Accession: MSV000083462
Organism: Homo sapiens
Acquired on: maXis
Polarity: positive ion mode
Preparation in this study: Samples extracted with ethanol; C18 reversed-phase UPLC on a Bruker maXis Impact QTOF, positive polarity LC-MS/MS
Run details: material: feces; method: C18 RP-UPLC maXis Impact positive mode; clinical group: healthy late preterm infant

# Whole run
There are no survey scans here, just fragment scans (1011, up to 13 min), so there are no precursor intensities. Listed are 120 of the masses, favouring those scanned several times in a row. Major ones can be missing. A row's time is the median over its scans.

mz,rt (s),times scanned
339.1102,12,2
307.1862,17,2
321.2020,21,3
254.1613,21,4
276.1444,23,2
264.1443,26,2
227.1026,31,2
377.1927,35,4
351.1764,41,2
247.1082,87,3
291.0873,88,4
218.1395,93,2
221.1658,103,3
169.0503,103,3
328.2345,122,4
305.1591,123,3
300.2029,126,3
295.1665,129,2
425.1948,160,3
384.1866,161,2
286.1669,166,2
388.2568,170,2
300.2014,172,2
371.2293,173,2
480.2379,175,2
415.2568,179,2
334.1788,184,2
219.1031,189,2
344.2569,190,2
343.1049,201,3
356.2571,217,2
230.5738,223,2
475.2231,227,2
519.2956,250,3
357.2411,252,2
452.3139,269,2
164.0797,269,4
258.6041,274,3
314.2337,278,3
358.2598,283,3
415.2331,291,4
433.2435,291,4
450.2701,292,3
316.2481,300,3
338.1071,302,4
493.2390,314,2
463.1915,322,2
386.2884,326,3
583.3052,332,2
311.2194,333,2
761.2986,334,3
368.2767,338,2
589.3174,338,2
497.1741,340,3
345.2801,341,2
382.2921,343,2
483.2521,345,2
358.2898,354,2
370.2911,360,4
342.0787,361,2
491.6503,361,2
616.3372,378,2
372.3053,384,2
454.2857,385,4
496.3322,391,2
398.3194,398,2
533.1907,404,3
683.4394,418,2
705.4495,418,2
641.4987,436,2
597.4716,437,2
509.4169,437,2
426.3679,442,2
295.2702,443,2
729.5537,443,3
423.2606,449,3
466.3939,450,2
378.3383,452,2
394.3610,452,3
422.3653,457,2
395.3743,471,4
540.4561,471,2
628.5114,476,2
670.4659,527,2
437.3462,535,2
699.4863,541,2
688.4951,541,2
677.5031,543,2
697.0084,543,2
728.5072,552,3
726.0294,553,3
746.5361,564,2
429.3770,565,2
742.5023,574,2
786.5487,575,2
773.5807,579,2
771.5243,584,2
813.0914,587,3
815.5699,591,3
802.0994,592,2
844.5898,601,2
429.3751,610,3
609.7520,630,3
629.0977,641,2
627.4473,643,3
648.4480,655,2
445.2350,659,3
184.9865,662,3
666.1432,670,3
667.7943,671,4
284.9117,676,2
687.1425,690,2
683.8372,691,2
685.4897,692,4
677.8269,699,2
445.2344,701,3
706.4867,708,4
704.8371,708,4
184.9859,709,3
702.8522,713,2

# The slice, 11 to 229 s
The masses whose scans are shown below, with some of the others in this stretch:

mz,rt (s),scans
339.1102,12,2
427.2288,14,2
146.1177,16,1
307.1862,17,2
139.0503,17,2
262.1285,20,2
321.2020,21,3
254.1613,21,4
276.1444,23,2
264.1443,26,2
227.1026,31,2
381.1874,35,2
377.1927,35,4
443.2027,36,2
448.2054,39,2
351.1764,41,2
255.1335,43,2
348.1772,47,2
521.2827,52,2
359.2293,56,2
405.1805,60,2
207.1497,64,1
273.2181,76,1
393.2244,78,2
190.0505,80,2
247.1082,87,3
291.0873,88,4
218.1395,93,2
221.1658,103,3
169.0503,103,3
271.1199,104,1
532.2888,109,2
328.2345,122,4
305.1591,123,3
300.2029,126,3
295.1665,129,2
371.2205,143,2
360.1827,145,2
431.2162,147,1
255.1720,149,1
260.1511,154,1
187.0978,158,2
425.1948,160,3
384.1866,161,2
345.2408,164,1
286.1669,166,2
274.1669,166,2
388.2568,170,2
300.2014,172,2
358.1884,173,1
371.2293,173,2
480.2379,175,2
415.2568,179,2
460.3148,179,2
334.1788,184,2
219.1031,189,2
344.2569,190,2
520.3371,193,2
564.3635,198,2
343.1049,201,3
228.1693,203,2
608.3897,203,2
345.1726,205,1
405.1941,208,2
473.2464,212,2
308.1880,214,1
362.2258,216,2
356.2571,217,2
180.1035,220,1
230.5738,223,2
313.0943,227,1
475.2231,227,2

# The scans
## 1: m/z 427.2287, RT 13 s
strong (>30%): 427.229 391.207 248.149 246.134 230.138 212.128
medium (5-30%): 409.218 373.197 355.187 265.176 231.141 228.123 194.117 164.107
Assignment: Mass differences fit H2O to 409.218, 2 H2O to 391.207, 3 H2O to 373.197, C6H10O5 to 265.176. Candidate ion formulas, none certain: C21H35N2O5S+ 0.44.

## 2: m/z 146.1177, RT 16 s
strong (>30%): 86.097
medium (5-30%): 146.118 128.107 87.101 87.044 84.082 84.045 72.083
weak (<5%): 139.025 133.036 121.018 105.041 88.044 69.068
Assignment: Composition C7H16NO2+; not identified further. (p = 1.00).
Fragment ions: 146.118 = C7H16NO2+ (precursor) | 128.107 = C7H14NO+ loss of H2O | 87.044 = C4H7O2+ loss of C3H9N | 86.097 = C5H12N+ loss of C2H4O2 | 84.082 = C5H10N+ loss of C2H6O2 | 84.045 = C4H6NO+ | 72.083 = C4H10N+ loss of C3H6O2

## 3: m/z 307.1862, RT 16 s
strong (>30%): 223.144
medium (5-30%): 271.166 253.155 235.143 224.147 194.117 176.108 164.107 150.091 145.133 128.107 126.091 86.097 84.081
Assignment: Likely formula C13H26N2O6 ([M+H]+, ion C13H27N2O6+). (p = 0.97). Class: Organooxygen compounds.
Ranked candidates for C13H26N2O6 [M+H]+: 0.18 CC(=O)NCCCCCNCC(=O)C(O)C(O)C(O)CO (in silico) | 0.03 CC(=O)NCCCCCNCC1(O)OC(CO)C(O)C1O (in silico) | 0.79 not listed
Fragment ions: 271.166 = C13H23N2O4+ loss of 2 H2O | 253.155 = C13H21N2O3+ loss of 3 H2O | 223.144 = C12H19N2O2+ | 194.117 = C11H16NO2+ | 176.108 = C11H14NO+ | 164.107 = C10H14NO+ | 150.091 = C9H12NO+ | 145.133 = C7H17N2O+ loss of C6H10O5 | 128.107 = C7H14NO+ loss of C6H13NO5 | 126.091 = C7H12NO+ loss of C6H15NO5 | 86.097 = C5H12N+ | 84.081 = C5H10N+

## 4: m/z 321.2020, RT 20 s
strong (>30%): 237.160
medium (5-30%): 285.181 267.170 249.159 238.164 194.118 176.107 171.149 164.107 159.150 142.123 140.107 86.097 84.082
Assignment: Likely formula C14H28N2O6 ([M+H]+, ion C14H29N2O6+). (p = 0.95).
Ranked candidates for C14H28N2O6 [M+H]+: 0.20 CCC(=O)NCCCCCNCC(=O)C(O)C(O)C(O)CO (in silico) | 0.80 not listed
Fragment ions: 285.181 = C14H25N2O4+ loss of 2 H2O | 267.170 = C14H23N2O3+ loss of 3 H2O | 249.159 = C14H21N2O2+ | 237.160 = C13H21N2O2+ | 194.118 = C11H16NO2+ | 176.107 = C11H14NO+ | 171.149 = C9H19N2O+ loss of C5H10O5 | 164.107 = C10H14NO+ | 159.150 = C8H19N2O+ loss of C6H10O5 | 142.123 = C8H16NO+ loss of C6H13NO5 | 140.107 = C8H14NO+ loss of C6H15NO5 | 86.097 = C5H12N+ | 84.082 = C5H10N+

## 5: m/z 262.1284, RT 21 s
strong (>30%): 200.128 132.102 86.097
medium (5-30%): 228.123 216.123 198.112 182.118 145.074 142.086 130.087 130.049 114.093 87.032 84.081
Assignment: Composition C11H20NO6+; not identified further. (p = 1.00).
Fragment ions: 216.123 = C10H18NO4+ loss of CH2O2 | 200.128 = C10H18NO3+ loss of CH2O3 | 198.112 = C10H16NO3+ loss of CH2O2 + H2O | 182.118 = C10H16NO2+ loss of CH4O4 | 142.086 = C7H12NO2+ loss of C4H8O4 | 132.102 = C6H14NO2+ loss of C5H6O4 | 130.087 = C6H12NO2+ loss of C5H8O4 | 130.049 = C5H8NO3+ loss of C6H12O3 | 114.093 = C6H12NO+ loss of C5H8O5 | 86.097 = C5H12N+ loss of C6H8O6 | 84.081 = C5H10N+ loss of C6H10O6

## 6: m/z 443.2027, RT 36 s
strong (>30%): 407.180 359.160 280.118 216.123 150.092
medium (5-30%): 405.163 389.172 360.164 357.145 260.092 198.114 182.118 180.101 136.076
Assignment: Likely formula C20H30N2O9 ([M+H]+, ion C20H31N2O9+). (p = 0.97). Class: Carboxylic acids and derivatives.
Ranked candidates for C20H30N2O9 [M+H]+: 0.19 CC(C)C(NCC1(O)OCC(O)C(O)C1O)C(=O)NC(Cc1ccc(O)cc1)C(=O)O | 0.05 CC(C)C(NCC(=O)C(O)C(O)C(O)CO)C(=O)NC(Cc1ccc(O)cc1)C(=O)O (in silico) | 0.76 not listed
Fragment ions: 407.180 = C20H27N2O7+ loss of 2 H2O | 389.172 = C20H25N2O6+ loss of 3 H2O | 359.160 = C19H23N2O5+ | 357.145 = C19H21N2O5+ | 280.118 = C14H18NO5+ loss of C6H13NO4 | 216.123 = C10H18NO4+ | 198.114 = C10H16NO3+ | 182.118 = C10H16NO2+ | 180.101 = C10H14NO2+ | 150.092 = C9H12NO+ | 136.076 = C8H10NO+

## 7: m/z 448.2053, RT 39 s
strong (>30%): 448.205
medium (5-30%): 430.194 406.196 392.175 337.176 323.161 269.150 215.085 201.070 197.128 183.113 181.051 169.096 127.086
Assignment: Mass differences fit H2O to 430.194, C2H2O to 406.196.

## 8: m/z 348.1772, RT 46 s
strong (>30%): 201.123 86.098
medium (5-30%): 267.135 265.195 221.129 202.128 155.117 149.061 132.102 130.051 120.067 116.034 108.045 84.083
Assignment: Likely formula C14H25N3O7 ([M+H]+, ion C14H26N3O7+). A better scan would help confirm this. (p = 0.92).
Ranked candidates for C14H25N3O7 [M+H]+: 0.18 Asp-Leu-Thr, CC(C)CC(NC(=O)C(N)CC(=O)O)C(=O)NC(C(=O)O)C(C)O | 0.12 Asp-Ile-Thr, CCC(C)C(NC(=O)C(N)CC(=O)O)C(=O)NC(C(=O)O)C(C)O | 0.70 not listed
Fragment ions: 267.135 = C13H19N2O4+ | 221.129 = C12H17N2O2+ | 201.123 = C9H17N2O3+ loss of C5H9NO4 | 155.117 = C8H15N2O+ loss of C6H11NO6 | 149.061 = C9H9O2+ | 132.102 = C6H14NO2+ | 130.051 = C5H8NO3+ | 120.067 = C4H10NO3+ | 116.034 = C4H6NO3+ | 108.045 = C6H6NO+ | 86.098 = C5H12N+

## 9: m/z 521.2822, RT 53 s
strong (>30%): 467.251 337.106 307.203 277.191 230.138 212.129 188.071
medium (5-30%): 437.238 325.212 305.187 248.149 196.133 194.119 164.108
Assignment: Likely formula C22H40N4O10 ([M+H]+, ion C22H41N4O10+). (p = 0.90).
Fragment ions: 467.251 = C22H35N4O7+ loss of 3 H2O | 307.203 = C17H27N2O3+ | 248.149 = C11H22NO5+ | 230.138 = C11H20NO4+ | 212.129 = C11H18NO3+ | 194.119 = C11H16NO2+ | 188.071 = C11H10NO2+ | 164.108 = C10H14NO+

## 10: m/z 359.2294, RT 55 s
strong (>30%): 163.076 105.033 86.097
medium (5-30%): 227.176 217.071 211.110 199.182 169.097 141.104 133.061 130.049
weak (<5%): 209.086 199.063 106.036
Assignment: Likely formula C16H30N4O5 ([M+H]+, ion C16H31N4O5+). (p = 0.93). Class: Polypeptides.
Ranked candidates for C16H30N4O5 [M+H]+: 0.06 Ile-Leu-Asn, CCC(C)C(N)C(=O)NC(CC(C)C)C(=O)NC(CC(N)=O)C(=O)O | 0.06 Leu-Leu-Asn, CC(C)CC(N)C(=O)NC(CC(C)C)C(=O)NC(CC(N)=O)C(=O)O | 0.88 not listed
Fragment ions: 227.176 = C12H23N2O2+ loss of C4H8N2O3 | 211.110 = C10H15N2O3+ loss of C6H16N2O2 | 199.182 = C11H23N2O+ loss of C5H8N2O4 | 199.063 = C9H11O5+ loss of C7H20N4 | 169.097 = C8H13N2O2+ loss of C8H18N2O3 | 163.076 = C10H11O2+ | 141.104 = C7H13N2O+ | 133.061 = C4H9N2O3+ | 105.033 = C7H5O+ | 86.097 = C5H12N+

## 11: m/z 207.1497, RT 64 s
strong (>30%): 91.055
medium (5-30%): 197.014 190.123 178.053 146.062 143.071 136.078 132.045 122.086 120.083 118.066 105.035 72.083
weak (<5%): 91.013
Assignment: Likely formula C12H18N2O ([M+H]+, ion C12H19N2O+). (p = 0.96).
Ranked candidates for C12H18N2O [M+H]+: 0.21 N-(4-aminobutyl)-2-phenylacetamide, NCCCCNC(=O)Cc1ccccc1 (in silico) | 0.79 not listed
Fragment ions: 190.123 = C12H16NO+ loss of NH3 | 136.078 = C8H10NO+ loss of C4H9N | 120.083 = C8H10N+ loss of C4H9NO | 118.066 = C8H8N+ loss of C4H11NO | 105.035 = C7H5O+ loss of C5H14N2 | 91.055 = C7H7+ loss of C5H12N2O | 72.083 = C4H10N+ loss of C8H9NO

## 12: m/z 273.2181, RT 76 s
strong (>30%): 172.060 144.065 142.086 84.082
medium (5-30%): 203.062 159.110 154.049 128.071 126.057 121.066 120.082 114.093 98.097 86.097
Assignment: Tentative composition C14H29N2O3+. (p = 0.82).
Fragment ions: 144.065 = C6H10NO3+ loss of C8H19N | 142.086 = C7H12NO2+ loss of C7H17NO | 128.071 = C6H10NO2+ loss of C8H19NO | 126.057 = C6H8NO2+ | 121.066 = C8H9O+ | 120.082 = C8H10N+ | 114.093 = C6H12NO+ loss of C8H17NO2 | 98.097 = C6H12N+ loss of C8H17NO3 | 86.097 = C5H12N+ loss of C9H17NO3 | 84.082 = C5H10N+ loss of C9H19NO3

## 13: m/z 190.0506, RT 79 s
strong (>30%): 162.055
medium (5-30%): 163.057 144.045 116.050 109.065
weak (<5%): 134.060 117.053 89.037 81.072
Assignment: Neutral formula C10H7NO3 ([M+H]+); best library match Kynurenic acid, SMILES O=C(O)c1cc(=O)c2ccccc2[nH]1.
Fragment ions: 162.055 = C9H8NO2+ loss of CO | 144.045 = C9H6NO+ loss of CH2O2 | 134.060 = C8H8NO+ loss of C2O2 | 116.050 = C8H6N+ loss of C2H2O3 | 89.037 = C7H5+ loss of C3H3NO3

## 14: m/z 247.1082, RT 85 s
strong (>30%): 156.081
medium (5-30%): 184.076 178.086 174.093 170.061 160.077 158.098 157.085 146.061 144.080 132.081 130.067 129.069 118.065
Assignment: Likely formula C13H14N2O3 ([M+H]+, ion C13H15N2O3+). (p = 0.98).
Ranked candidates for C13H14N2O3 [M+H]+: 0.38 O=C(O)C1Cc2c([nH]c3ccccc23)C(CO)N1 | 0.04 3-(2-acetyl-1H-indol-3-yl)-2-aminopropanoic acid, CC(=O)c1[nH]c2ccccc2c1CC(N)C(=O)O | 0.03 3-(3-acetylindol-3-yl)-2-aminopropanoic acid, CC(=O)C1(CC(N)C(=O)O)C=Nc2ccccc21 | 0.55 not listed
Fragment ions: 184.076 = C12H10NO+ loss of CH5NO2 | 178.086 = C10H12NO2+ loss of C3H3NO | 174.093 = C11H12NO+ loss of C2H3NO2 | 170.061 = C11H8NO+ loss of C2H7NO2 | 160.077 = C10H10NO+ loss of C3H5NO2 | 158.098 = C11H12N+ loss of C2H3NO3 | 156.081 = C11H10N+ loss of C2H5NO3 | 146.061 = C9H8NO+ loss of C4H7NO2 | 144.080 = C10H10N+ loss of C3H5NO3 | 132.081 = C9H10N+ loss of C4H5NO3 | 130.067 = C9H8N+ loss of C4H7NO3 | 129.069 = C10H9+ loss of C3H6N2O3 | 118.065 = C8H8N+ loss of C5H7NO3

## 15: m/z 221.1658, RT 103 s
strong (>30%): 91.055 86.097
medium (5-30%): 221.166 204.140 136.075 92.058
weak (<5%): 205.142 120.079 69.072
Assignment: Likely formula C13H20N2O ([M+H]+, ion C13H21N2O+). (p = 0.99). Class: Benzene and substituted derivatives.
Ranked candidates for C13H20N2O [M+H]+: 0.22 N-(5-aminopentyl)-2-phenylacetamide, NCCCCCNC(=O)Cc1ccccc1 (in silico) | 0.78 not listed
Fragment ions: 221.166 = C13H21N2O+ (precursor) | 204.140 = C13H18NO+ loss of NH3 | 136.075 = C8H10NO+ loss of C5H11N | 91.055 = C7H7+ loss of C6H14N2O | 86.097 = C5H12N+ loss of C8H9NO

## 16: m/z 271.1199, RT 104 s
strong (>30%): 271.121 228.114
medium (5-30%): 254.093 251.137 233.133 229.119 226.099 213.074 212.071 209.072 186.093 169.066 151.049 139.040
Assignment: Likely formula C14H14N4O2 ([M+H]+, ion C14H15N4O2+). (p = 0.70).
Fragment ions: 271.121 = C14H15N4O2+ (precursor) | 254.093 = C14H12N3O2+ loss of NH3 | 228.114 = C13H14N3O+ loss of HNCO | 226.099 = C13H12N3O+ loss of CH3NO | 212.071 = C13H10NO2+ loss of CH5N3 | 209.072 = C13H9N2O+ loss of CH6N2O | 186.093 = C12H12NO+ loss of C2H3N3O | 169.066 = C12H9O+ loss of C2H6N4O | 151.049 = C7H7N2O2+ loss of C7H8N2

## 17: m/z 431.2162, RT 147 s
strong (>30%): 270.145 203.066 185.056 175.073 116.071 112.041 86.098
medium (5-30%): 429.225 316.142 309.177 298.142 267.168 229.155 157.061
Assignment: Likely formula C18H30N4O8 ([M+H]+, ion C18H31N4O8+). (p = 0.98).
Ranked candidates for C18H30N4O8 [M+H]+: 0.06 CC(C)CC(NC(=O)C(CO)NC(=O)C(N)CC(=O)O)C(=O)N1CCCC1C(=O)O (in silico) | 0.04 CCC(C)C(NC(=O)C(CO)NC(=O)C(N)CC(=O)O)C(=O)N1CCCC1C(=O)O (in silico) | 0.90 not listed
Fragment ions: 316.142 = C14H22NO7+ loss of C4H9N3O | 309.177 = C11H25N4O6+ loss of C7H6O2 | 298.142 = C13H20N3O5+ loss of C5H11NO3 | 270.145 = C12H20N3O4+ loss of C6H11NO4 | 229.155 = C11H21N2O3+ | 203.066 = C7H11N2O5+ | 185.056 = C7H9N2O4+ | 175.073 = C6H11N2O4+ | 157.061 = C6H9N2O3+ | 116.071 = C5H10NO2+ | 112.041 = C5H6NO2+ | 86.098 = C5H12N+

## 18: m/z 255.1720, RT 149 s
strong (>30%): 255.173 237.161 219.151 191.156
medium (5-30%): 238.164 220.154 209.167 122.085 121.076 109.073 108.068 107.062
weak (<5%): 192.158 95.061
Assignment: Likely formula C13H22N2O3 ([M+H]+, ion C13H23N2O3+). (p = 0.70).
Ranked candidates for C13H22N2O3 [M+H]+: 0.11 O=C(O)CCCCCCCCC(O)c1cnc[nH]1 (in silico) | 0.89 not listed
Fragment ions: 255.173 = C13H23N2O3+ (precursor) | 237.161 = C13H21N2O2+ loss of H2O | 219.151 = C13H19N2O+ loss of 2 H2O | 209.167 = C12H21N2O+ loss of CH2O2 | 191.156 = C12H19N2+ loss of CH2O2 + H2O | 121.076 = C7H9N2+ loss of C6H14O3 | 107.062 = C6H7N2+ loss of C7H16O3 | 95.061 = C5H7N2+ loss of C8H16O3

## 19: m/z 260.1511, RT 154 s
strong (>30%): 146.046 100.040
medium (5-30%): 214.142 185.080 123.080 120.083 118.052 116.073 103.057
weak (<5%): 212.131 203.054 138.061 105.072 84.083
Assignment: Likely formula C12H21NO5 ([M+H]+, ion C12H22NO5+). (p = 0.91).
Ranked candidates for C12H21NO5 [M+H]+: 0.20 CCCCCC(=O)CC(NC(C)C(=O)O)C(=O)O (in silico) | 0.80 not listed
Fragment ions: 214.142 = C11H20NO3+ loss of CH2O2 | 185.080 = C9H13O4+ loss of C3H9NO | 146.046 = C5H8NO4+ loss of C7H14O | 123.080 = C8H11O+ loss of C4H11NO4 | 120.083 = C8H10N+ | 118.052 = C4H8NO3+ loss of C8H14O2 | 105.072 = C8H9+ | 100.040 = C4H6NO2+ loss of C8H16O3

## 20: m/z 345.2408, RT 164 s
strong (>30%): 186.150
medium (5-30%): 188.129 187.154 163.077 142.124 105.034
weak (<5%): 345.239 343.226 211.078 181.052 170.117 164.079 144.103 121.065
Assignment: Likely formula C17H32N2O5 ([M+H]+, ion C17H33N2O5+). (p = 0.86).
Fragment ions: 345.239 = C17H33N2O5+ (precursor) | 188.129 = C9H18NO3+ loss of C8H15NO2 | 186.150 = C10H20NO2+ loss of C7H13NO3 | 163.077 = C10H11O2+ | 142.124 = C8H16NO+ | 105.034 = C7H5O+

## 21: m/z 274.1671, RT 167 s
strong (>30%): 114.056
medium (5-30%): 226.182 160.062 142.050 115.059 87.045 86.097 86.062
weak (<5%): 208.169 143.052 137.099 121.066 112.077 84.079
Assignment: Composition C13H24NO5+; not identified further. (p = 0.99).
Fragment ions: 160.062 = C6H10NO4+ loss of C7H14O | 142.050 = C6H8NO3+ loss of C7H16O2 | 121.066 = C8H9O+ | 114.056 = C5H8NO2+ loss of C8H16O3 | 112.077 = C6H10NO+ loss of C7H14O4 | 87.045 = C4H7O2+ loss of C9H17NO3 | 86.097 = C5H12N+ loss of C8H12O5 | 86.062 = C4H8NO+ loss of C9H16O4 | 84.079 = C5H10N+ loss of C8H14O5

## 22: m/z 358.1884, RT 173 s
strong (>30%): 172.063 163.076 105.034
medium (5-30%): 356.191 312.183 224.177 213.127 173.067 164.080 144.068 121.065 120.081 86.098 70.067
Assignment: Mass differences fit CH2O2 to 312.183. Small ions: 86.098 C5H12N+, 70.067 C4H8N+.

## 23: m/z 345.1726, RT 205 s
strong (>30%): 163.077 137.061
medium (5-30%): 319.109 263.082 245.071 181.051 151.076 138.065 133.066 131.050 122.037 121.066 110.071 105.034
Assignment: Composition C20H25O5+; not identified further. (p = 1.00).
Fragment ions: 181.051 = C9H9O4+ loss of C11H16O | 163.077 = C10H11O2+ loss of C10H14O3 | 151.076 = C9H11O2+ loss of C11H14O3 | 137.061 = C8H9O2+ | 133.066 = C9H9O+ | 131.050 = C9H7O+ | 121.066 = C8H9O+ | 105.034 = C7H5O+

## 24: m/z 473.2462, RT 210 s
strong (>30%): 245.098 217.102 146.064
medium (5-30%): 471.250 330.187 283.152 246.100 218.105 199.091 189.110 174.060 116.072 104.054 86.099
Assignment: Likely formula C21H36N4O6S ([M+H]+, ion C21H37N4O6S+). (p = 0.97).
Ranked candidates for C21H36N4O6S [M+H]+: 0.09 CCC(C)C(NC(=O)C(C)NC(=O)C(CCSC)NC(C)=O)C(=O)N1CCCC1C(=O)O (in silico) | 0.05 CSCCC(NC(C)=O)C(=O)NC(C)C(=O)NC(CC(C)C)C(=O)N1CCCC1C(=O)O (in silico) | 0.86 not listed
Fragment ions: 174.060 = C7H12NO2S+ | 146.064 = C6H12NOS+ | 116.072 = C5H10NO2+ | 104.054 = C4H10NS+ | 86.099 = C5H12N+

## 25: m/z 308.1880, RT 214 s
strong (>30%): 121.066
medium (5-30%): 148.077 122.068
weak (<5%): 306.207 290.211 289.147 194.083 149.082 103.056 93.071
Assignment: Likely formula C17H25NO4 ([M+H]+, ion C17H26NO4+). (p = 0.96).
Ranked candidates for C17H25NO4 [M+H]+: 0.17 CCCCCC(=O)CC(NCCc1ccc(O)cc1)C(=O)O (in silico) | 0.83 not listed
Fragment ions: 194.083 = C10H12NO3+ loss of C7H14O | 148.077 = C9H10NO+ loss of C8H16O3 | 121.066 = C8H9O+ loss of C9H17NO3 | 103.056 = C8H7+ | 93.071 = C7H9+

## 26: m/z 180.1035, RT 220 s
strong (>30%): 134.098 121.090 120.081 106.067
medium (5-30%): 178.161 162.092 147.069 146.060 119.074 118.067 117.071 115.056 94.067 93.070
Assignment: Likely formula C10H13NO2 ([M+H]+, ion C10H14NO2+). (p = 0.90).
Fragment ions: 162.092 = C10H12NO+ loss of H2O | 146.060 = C9H8NO+ | 134.098 = C9H12N+ loss of CH2O2 | 120.081 = C8H10N+ loss of C2H4O2 | 118.067 = C8H8N+ loss of C2H6O2 | 117.071 = C9H9+ loss of CH5NO2 | 115.056 = C9H7+ | 106.067 = C7H8N+ loss of C3H6O2 | 94.067 = C6H8N+ loss of C4H6O2 | 93.070 = C7H9+ loss of C3H5NO2

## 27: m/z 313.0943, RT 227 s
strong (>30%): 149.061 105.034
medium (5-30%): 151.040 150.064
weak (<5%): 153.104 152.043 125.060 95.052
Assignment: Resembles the [M+H]+ spectrum of 2-Acetyl-5-hydroxy-3-methylphenyl beta-D-glucopyranoside (CC(=O)c1c(C)cc(O)cc1OC1OC(CO)C(O)C(O)C1O, m/z 329.1231); the precursor differs by -CH4. So [M+H]+ of C14H16O8. The link is tentative.
Fragment ions: 151.040 = C8H7O3+ loss of C6H10O5 | 149.061 = C9H9O2+ loss of C5H8O6 | 125.060 = C7H9O2+ loss of C7H8O6 | 105.034 = C7H5O+

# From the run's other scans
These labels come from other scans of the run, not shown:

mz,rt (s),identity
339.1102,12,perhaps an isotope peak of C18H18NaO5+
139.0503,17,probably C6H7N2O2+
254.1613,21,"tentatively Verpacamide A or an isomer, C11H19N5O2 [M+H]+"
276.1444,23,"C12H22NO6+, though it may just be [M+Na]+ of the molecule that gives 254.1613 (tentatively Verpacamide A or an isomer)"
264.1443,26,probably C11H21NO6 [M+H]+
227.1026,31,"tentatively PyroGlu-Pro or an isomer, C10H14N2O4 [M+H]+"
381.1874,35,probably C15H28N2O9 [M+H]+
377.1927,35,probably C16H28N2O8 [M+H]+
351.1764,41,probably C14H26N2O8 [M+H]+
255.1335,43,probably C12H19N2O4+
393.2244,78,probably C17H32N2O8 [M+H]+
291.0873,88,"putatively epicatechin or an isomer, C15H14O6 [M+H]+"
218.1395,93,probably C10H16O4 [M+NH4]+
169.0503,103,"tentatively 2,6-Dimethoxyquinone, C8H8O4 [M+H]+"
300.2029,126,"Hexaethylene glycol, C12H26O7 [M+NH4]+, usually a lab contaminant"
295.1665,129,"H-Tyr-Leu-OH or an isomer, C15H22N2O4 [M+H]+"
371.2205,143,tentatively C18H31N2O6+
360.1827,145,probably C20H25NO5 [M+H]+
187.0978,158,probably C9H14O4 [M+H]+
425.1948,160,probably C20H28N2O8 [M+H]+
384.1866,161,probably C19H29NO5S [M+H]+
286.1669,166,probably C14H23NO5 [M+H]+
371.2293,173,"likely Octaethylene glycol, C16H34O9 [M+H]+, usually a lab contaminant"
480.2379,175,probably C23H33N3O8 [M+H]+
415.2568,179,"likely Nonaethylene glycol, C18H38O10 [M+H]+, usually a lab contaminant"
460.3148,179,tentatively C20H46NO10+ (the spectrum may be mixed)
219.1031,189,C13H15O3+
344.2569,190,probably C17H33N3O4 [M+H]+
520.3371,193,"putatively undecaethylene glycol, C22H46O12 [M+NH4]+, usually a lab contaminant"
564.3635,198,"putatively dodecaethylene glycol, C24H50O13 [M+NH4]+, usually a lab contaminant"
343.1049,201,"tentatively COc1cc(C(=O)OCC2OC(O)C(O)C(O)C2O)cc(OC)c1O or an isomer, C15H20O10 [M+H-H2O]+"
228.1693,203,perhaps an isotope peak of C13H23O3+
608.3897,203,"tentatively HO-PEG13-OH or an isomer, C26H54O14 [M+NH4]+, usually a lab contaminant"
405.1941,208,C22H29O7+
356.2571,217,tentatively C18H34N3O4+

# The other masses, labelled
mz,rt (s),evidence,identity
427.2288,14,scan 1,not assigned
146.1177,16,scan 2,C7H16NO2+
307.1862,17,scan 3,probably C13H26N2O6 [M+H]+
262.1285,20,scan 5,C11H20NO6+
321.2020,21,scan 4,probably C14H28N2O6 [M+H]+
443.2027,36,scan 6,probably C20H30N2O9 [M+H]+
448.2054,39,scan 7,not assigned
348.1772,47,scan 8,probably C14H25N3O7 [M+H]+
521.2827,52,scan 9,probably C22H40N4O10 [M+H]+
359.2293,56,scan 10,probably C16H30N4O5 [M+H]+
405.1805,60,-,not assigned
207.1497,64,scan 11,probably C12H18N2O [M+H]+
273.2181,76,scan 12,tentatively C14H29N2O3+
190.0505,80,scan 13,"putatively Kynurenic acid, C10H7NO3 [M+H]+"
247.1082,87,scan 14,probably C13H14N2O3 [M+H]+
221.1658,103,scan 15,probably C13H20N2O [M+H]+
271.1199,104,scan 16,probably C14H14N4O2 [M+H]+
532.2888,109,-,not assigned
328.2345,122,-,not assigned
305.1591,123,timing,"probably [M+Na]+ of the molecule that gives 300.2029 (Hexaethylene glycol), usually a lab contaminant"
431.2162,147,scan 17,probably C18H30N4O8 [M+H]+
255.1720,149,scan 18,probably C13H22N2O3 [M+H]+
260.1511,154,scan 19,probably C12H21NO5 [M+H]+
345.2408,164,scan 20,probably C17H32N2O5 [M+H]+
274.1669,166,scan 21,C13H24NO5+
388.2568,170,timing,"probably [M+NH4]+ of the molecule that gives 371.2293 (likely Octaethylene glycol), usually a lab contaminant"
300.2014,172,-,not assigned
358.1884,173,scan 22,not assigned
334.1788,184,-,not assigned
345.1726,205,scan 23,C20H25O5+
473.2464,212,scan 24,probably C21H36N4O6S [M+H]+
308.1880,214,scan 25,probably C17H25NO4 [M+H]+
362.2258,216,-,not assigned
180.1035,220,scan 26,probably C10H13NO2 [M+H]+
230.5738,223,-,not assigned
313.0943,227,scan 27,probably C14H16O8 [M+H]+
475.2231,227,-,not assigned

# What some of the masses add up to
- At 126 s, 2 masses probably come from one molecule, Hexaethylene glycol (C12H26O7), usually a lab contaminant: 300.2029 [M+NH4]+ and 305.1591 [M+Na]+.
- At 173 s, 2 masses probably come from one molecule, likely Octaethylene glycol (C16H34O9), usually a lab contaminant: 371.2293 [M+H]+ and 388.2568 [M+NH4]+.